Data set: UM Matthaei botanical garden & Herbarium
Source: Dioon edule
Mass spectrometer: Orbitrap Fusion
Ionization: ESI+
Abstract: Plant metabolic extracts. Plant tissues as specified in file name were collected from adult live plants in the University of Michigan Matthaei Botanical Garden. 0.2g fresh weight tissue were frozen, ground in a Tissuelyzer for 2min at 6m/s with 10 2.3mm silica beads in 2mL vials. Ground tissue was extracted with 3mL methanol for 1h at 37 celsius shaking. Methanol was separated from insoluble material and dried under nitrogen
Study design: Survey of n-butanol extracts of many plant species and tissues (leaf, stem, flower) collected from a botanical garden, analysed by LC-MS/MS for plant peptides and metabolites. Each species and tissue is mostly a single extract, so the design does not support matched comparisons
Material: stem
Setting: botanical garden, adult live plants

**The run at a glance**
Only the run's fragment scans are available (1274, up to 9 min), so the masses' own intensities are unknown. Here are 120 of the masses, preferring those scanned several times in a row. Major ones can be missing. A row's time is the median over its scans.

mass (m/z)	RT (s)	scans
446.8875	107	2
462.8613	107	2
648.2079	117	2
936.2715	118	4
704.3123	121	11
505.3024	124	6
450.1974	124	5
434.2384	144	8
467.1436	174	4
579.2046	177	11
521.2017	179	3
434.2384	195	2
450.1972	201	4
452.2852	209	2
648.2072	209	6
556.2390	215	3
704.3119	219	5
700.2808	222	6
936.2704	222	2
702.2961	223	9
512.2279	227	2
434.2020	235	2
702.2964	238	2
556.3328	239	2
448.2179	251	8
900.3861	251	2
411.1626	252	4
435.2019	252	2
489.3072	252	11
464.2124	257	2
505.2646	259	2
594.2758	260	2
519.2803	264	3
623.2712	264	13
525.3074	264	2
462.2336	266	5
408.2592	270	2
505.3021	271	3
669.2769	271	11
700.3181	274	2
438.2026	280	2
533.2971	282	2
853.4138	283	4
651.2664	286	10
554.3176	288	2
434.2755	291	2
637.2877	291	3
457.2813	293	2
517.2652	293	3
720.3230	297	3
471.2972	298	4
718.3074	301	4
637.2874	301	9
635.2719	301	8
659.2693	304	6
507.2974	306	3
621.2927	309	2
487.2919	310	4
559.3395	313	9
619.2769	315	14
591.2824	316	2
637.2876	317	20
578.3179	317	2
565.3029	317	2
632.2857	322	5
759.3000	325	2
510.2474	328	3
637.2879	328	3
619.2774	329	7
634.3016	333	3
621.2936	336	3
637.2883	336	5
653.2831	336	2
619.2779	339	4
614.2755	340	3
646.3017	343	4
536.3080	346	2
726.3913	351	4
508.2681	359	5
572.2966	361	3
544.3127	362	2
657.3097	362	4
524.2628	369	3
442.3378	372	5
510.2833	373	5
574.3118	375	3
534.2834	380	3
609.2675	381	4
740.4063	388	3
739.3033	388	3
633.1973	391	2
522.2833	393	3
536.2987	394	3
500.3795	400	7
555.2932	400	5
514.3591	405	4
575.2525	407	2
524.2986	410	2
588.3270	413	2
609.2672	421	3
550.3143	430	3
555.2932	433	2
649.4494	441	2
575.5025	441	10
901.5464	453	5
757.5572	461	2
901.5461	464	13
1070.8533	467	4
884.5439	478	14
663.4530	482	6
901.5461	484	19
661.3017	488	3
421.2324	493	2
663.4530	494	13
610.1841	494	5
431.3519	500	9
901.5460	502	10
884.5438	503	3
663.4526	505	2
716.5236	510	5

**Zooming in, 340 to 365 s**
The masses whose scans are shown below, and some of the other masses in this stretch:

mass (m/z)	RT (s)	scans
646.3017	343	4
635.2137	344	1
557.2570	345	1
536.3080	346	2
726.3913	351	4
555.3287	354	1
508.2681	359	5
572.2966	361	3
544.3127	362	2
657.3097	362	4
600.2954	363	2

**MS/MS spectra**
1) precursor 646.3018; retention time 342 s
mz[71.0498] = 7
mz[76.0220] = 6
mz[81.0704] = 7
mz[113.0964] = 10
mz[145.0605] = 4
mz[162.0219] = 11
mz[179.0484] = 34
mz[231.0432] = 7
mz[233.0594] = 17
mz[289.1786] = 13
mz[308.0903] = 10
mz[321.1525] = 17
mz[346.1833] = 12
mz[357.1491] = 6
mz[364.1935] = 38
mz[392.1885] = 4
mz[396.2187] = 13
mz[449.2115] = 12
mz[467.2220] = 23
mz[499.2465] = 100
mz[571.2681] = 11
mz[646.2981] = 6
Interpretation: By mass alone: 113.0964 C7H13O+, 81.0704 C6H9+.

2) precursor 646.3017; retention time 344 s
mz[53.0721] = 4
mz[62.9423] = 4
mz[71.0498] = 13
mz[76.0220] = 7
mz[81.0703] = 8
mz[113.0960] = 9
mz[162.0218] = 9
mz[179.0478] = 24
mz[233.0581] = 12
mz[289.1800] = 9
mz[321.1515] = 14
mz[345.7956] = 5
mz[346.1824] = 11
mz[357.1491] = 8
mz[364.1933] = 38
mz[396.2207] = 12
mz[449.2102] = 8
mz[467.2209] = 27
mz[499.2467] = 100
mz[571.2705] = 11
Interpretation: Neutral losses: C2H5NO2 to 571.2705. By mass alone: 113.0960 C7H13O+, 81.0703 C6H9+.

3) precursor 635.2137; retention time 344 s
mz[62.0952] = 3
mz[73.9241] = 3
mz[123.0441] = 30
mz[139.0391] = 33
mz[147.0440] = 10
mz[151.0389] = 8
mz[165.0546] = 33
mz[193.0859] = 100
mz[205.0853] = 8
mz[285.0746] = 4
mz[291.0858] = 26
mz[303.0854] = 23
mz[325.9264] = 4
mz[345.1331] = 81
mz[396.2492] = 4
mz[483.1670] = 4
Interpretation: C34H35O12+; most likely C34H34O12 as [M+H]+. No structure assigned.
Peak assignments:
  345.1331: C19H21O6+
  291.0858: C15H15O6+
  205.0853: C12H13O3+
  193.0859: C11H13O3+
  165.0546: C9H9O3+
  151.0389: C8H7O3+
  147.0440: C9H7O2+
  139.0391: C7H7O3+
  123.0441: C7H7O2+

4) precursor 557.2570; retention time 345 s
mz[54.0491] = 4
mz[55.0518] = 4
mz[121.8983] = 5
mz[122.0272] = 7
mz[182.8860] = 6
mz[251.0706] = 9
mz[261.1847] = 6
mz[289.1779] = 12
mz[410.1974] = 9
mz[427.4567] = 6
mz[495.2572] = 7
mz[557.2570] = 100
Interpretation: Ion formula probably C25H42NaO12+. This scan alone may not settle the call.

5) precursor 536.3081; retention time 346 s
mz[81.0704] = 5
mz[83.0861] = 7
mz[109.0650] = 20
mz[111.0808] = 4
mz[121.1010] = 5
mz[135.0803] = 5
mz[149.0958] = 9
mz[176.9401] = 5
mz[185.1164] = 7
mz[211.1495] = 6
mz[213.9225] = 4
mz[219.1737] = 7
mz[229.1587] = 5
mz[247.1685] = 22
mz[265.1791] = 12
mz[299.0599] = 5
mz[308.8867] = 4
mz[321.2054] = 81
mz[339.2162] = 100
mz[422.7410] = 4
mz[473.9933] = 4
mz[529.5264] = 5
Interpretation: C25H46NO11+; most likely C25H42O11 as [M+NH4]+. No structure assigned.
Peak assignments:
  339.2162: C19H31O5+
  265.1791: C16H25O3+
  247.1685: C16H23O2+
  229.1587: C16H21O+
  219.1737: C15H23O+
  185.1164: C10H17O3+
  149.0958: C10H13O+
  135.0803: C9H11O+
  121.1010: C9H13+
  111.0808: C7H11O+
  109.0650: C7H9O+
  83.0861: C6H11+
  81.0704: C6H9+

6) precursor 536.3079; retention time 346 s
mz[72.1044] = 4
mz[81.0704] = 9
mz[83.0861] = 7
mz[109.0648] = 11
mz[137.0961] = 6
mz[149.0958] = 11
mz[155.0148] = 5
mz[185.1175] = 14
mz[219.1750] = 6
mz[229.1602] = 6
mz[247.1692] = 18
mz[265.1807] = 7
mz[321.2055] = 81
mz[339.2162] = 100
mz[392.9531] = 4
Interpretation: C25H46NO11+; most likely C25H42O11 as [M+NH4]+. No structure assigned.
Peak assignments:
  339.2162: C19H31O5+
  265.1807: C16H25O3+
  247.1692: C16H23O2+
  219.1750: C15H23O+
  185.1175: C10H17O3+
  149.0958: C10H13O+
  137.0961: C9H13O+
  109.0648: C7H9O+
  83.0861: C6H11+
  81.0704: C6H9+

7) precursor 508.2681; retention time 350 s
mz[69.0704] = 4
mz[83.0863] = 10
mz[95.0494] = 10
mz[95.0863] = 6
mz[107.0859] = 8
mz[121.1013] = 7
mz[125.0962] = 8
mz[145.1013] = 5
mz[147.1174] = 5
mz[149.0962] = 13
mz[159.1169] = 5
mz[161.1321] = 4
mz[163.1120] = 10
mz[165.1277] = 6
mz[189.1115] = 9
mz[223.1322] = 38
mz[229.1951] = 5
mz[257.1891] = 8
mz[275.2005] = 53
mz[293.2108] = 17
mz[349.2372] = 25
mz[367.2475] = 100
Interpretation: By mass alone: 165.1277 C11H17O+, 163.1120 C11H15O+, 149.0962 C10H13O+, 125.0962 C8H13O+, 121.1013 C9H13+, 107.0859 C8H11+, 95.0494 C6H7O+.

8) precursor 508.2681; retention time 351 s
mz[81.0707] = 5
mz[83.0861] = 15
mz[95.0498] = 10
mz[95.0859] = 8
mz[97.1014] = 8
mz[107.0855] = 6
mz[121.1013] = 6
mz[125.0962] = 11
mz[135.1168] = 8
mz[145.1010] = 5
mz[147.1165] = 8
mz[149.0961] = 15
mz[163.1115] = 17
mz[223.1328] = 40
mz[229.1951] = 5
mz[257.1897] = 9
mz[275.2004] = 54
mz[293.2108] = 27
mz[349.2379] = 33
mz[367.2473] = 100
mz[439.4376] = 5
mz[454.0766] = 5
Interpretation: By mass alone: 163.1115 C11H15O+, 149.0961 C10H13O+, 147.1165 C11H15+, 145.1010 C11H13+, 135.1168 C10H15+, 125.0962 C8H13O+, 121.1013 C9H13+, 107.0855 C8H11+, 97.1014 C7H13+, 95.0859 C7H11+. Tentative formulas, best first: C30H38NO6+, score 0.12.

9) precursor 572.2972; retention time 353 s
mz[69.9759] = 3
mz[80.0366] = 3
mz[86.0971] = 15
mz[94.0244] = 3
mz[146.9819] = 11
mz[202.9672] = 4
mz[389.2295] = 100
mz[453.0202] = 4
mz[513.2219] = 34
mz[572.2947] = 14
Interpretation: Tentative formulas, best first: C26H48NNaO9P+, score 0.31.

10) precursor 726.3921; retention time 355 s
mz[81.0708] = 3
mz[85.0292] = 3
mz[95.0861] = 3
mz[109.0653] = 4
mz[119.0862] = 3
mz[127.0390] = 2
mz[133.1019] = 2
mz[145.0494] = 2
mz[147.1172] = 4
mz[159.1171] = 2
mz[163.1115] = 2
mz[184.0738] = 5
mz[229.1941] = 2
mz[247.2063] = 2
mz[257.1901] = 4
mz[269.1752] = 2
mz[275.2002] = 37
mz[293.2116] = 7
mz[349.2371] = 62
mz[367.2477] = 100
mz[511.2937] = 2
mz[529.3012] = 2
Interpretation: C33H60NO16+; most likely C33H56O16 as [M+NH4]+. No structure assigned.
Peak assignments:
  367.2477: C21H35O5+
  349.2371: C21H33O4+
  293.2116: C18H29O3+
  275.2002: C18H27O2+
  257.1901: C18H25O+
  109.0653: C7H9O+

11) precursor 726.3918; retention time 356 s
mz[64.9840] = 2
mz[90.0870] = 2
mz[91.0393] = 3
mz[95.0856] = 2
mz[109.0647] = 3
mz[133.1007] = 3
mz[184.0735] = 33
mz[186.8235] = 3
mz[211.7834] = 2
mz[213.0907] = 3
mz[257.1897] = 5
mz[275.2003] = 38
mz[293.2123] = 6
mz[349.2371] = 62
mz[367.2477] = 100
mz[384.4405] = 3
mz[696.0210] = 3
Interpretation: Tentative formulas, best first: C33H60NO16+, score 0.39.

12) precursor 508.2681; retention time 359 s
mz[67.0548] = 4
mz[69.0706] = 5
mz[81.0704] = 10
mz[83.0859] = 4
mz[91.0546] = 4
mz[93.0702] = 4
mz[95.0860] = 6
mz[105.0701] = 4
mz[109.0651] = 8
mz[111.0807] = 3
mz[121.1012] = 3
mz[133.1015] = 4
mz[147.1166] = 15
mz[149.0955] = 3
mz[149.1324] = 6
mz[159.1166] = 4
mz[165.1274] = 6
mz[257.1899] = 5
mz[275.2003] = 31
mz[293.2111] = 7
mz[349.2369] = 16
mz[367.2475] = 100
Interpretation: By mass alone: 165.1274 C11H17O+, 149.1324 C11H17+, 147.1166 C11H15+, 109.0651 C7H9O+, 95.0860 C7H11+, 81.0704 C6H9+. Tentative formulas, best first: C30H38NO6+, score 0.10.

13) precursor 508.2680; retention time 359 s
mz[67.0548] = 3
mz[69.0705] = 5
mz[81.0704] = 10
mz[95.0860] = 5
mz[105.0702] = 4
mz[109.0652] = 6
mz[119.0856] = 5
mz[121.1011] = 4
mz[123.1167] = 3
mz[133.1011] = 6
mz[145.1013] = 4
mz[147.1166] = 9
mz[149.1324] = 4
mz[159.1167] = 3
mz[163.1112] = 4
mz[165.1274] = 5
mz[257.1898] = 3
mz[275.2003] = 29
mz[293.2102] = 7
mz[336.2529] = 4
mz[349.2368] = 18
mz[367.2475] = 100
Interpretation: By mass alone: 165.1274 C11H17O+, 147.1166 C11H15+, 133.1011 C10H13+, 119.0856 C9H11+, 109.0652 C7H9O+, 81.0704 C6H9+. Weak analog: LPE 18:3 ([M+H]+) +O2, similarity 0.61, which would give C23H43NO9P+.

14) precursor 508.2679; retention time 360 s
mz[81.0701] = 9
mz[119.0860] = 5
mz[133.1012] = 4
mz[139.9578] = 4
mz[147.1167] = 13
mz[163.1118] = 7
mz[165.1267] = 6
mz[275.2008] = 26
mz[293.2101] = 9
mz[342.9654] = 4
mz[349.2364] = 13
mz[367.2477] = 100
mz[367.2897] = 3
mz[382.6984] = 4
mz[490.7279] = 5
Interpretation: By mass alone: 163.1118 C11H15O+, 147.1167 C11H15+, 119.0860 C9H11+, 81.0701 C6H9+.

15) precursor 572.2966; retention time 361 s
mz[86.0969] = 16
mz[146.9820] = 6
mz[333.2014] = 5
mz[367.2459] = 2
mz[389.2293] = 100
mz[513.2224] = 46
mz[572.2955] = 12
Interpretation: Tentatively the lipid LPC 18:3;O2 (C26H48NO9P, [M+Na]+). This ion alone may not settle the call.
Peak assignments:
  572.2955: C26H48NNaO9P+ (precursor)
  513.2224: C23H39NaO9P+
  146.9820: C2H5NaO4P+
  86.0969: C5H12N+

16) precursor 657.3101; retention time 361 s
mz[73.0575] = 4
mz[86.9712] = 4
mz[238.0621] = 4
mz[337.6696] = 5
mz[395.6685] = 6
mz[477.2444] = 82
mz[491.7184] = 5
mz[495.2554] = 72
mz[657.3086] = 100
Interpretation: Ion formula probably C32H49O14+. This ion alone may not settle the call.

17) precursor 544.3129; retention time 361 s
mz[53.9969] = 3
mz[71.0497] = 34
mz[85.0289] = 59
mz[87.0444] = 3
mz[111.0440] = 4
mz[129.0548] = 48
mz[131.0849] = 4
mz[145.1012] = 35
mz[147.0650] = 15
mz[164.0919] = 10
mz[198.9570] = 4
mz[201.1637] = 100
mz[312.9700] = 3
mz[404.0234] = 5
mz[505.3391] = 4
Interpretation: Ion formula probably C28H42N5O6+. This ion alone may not settle the call.
Peak assignments:
  201.1637: C15H21+
  164.0919: C6H14NO4+
  147.0650: C6H11O4+
  145.1012: C11H13+
  131.0849: C10H11+
  129.0548: C6H9O3+
  111.0440: C6H7O2+
  85.0289: C4H5O2+
  71.0497: C4H7O+

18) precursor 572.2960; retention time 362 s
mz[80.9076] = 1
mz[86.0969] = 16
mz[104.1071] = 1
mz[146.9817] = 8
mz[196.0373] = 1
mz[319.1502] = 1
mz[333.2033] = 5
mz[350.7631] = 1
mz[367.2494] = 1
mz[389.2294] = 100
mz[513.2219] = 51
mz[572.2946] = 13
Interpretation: Ion formula probably C26H48NNaO9P+. Class: Glycerophospholipids. This ion alone may not settle the call.
Peak assignments:
  572.2946: C26H48NNaO9P+ (precursor)
  513.2219: C23H39NaO9P+
  333.2033: C18H30NaO4+
  146.9817: C2H5NaO4P+
  86.0969: C5H12N+

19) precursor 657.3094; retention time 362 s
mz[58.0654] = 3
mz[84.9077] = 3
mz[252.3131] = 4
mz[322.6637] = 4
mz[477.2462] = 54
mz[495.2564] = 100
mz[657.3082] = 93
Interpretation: Ion formula probably C32H49O14+. This ion alone may not settle the call.

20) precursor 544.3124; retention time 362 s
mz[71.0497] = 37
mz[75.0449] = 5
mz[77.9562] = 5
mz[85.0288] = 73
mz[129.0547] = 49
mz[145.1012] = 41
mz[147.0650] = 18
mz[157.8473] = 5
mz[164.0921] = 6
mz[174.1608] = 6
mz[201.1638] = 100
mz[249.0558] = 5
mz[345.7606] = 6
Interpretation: Ion formula probably C28H42N5O6+. This ion alone may not settle the call.
Peak assignments:
  201.1638: C15H21+
  174.1608: C8H20N3O+
  164.0921: C6H14NO4+
  147.0650: C6H11O4+
  145.1012: C11H13+
  129.0547: C6H9O3+
  85.0288: C4H5O2+
  75.0449: C3H7O2+
  71.0497: C4H7O+

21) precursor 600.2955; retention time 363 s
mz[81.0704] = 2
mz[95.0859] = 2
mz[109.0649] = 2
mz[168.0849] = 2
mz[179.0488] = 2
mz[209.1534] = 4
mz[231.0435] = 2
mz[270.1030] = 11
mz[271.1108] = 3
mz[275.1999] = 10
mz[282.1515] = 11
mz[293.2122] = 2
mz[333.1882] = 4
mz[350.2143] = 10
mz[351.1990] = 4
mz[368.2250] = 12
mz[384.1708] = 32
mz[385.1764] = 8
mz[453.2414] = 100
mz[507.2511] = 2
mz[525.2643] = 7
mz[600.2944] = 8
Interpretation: C28H46N3O9S+; most likely C28H45N3O9S as [M+H]+. No structure assigned. Class: Carboxylic acids and derivatives. This ion alone may not settle the call.
Peak assignments:
  600.2944: C28H46N3O9S+ (precursor)
  525.2643: C26H41N2O7S+
  453.2414: C23H37N2O5S+
  384.1708: C18H28N2O5S+•
  368.2250: C20H34NO3S+
  351.1990: C20H31O3S+
  350.2143: C20H32NO2S+
  282.1515: C15H24NO2S+
  275.1999: C18H27O2+
  270.1030: C18H12N3+
  209.1534: C13H21O2+

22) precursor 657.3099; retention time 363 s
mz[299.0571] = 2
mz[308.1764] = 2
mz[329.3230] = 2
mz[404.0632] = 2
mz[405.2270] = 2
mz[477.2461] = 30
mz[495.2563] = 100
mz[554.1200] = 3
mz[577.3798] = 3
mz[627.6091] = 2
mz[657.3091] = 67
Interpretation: Ion formula probably C32H49O14+. This ion alone may not settle the call.

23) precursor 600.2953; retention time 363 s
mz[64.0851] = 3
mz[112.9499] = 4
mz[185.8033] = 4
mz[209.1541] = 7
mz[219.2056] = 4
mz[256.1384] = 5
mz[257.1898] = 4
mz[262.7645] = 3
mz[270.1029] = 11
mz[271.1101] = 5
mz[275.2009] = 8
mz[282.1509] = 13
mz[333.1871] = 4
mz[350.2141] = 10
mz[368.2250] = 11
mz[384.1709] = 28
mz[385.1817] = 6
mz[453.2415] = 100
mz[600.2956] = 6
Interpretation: C28H46N3O9S+; most likely C28H45N3O9S as [M+H]+. No structure assigned. This ion alone may not settle the call.
Peak assignments:
  600.2956: C28H46N3O9S+ (precursor)
  453.2415: C23H37N2O5S+
  384.1709: C18H28N2O5S+•
  368.2250: C20H34NO3S+
  350.2141: C20H32NO2S+
  275.2009: C18H27O2+
  270.1029: C18H12N3+
  256.1384: C9H22NO7+
  209.1541: C13H21O2+

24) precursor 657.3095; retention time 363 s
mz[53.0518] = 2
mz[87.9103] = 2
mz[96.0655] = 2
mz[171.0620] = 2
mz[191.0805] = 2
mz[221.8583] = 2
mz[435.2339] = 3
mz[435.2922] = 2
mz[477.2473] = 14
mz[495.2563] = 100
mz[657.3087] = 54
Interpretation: Ion formula probably C32H49O14+. This ion alone may not settle the call.

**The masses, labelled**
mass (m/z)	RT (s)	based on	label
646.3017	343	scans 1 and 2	unassigned
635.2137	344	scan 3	probably C34H34O12 [M+H]+
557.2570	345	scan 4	tentatively C25H42NaO12+
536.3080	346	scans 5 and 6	probably C25H42O11 [M+NH4]+
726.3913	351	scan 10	probably C33H56O16 [M+NH4]+
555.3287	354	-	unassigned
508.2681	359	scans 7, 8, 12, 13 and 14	unassigned
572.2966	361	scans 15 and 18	tentatively LPC 18:3;O2, C26H48NO9P [M+Na]+
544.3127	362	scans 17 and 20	tentatively C28H42N5O6+
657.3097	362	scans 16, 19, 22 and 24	tentatively C32H49O14+
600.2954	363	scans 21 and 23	probably C28H45N3O9S [M+H]+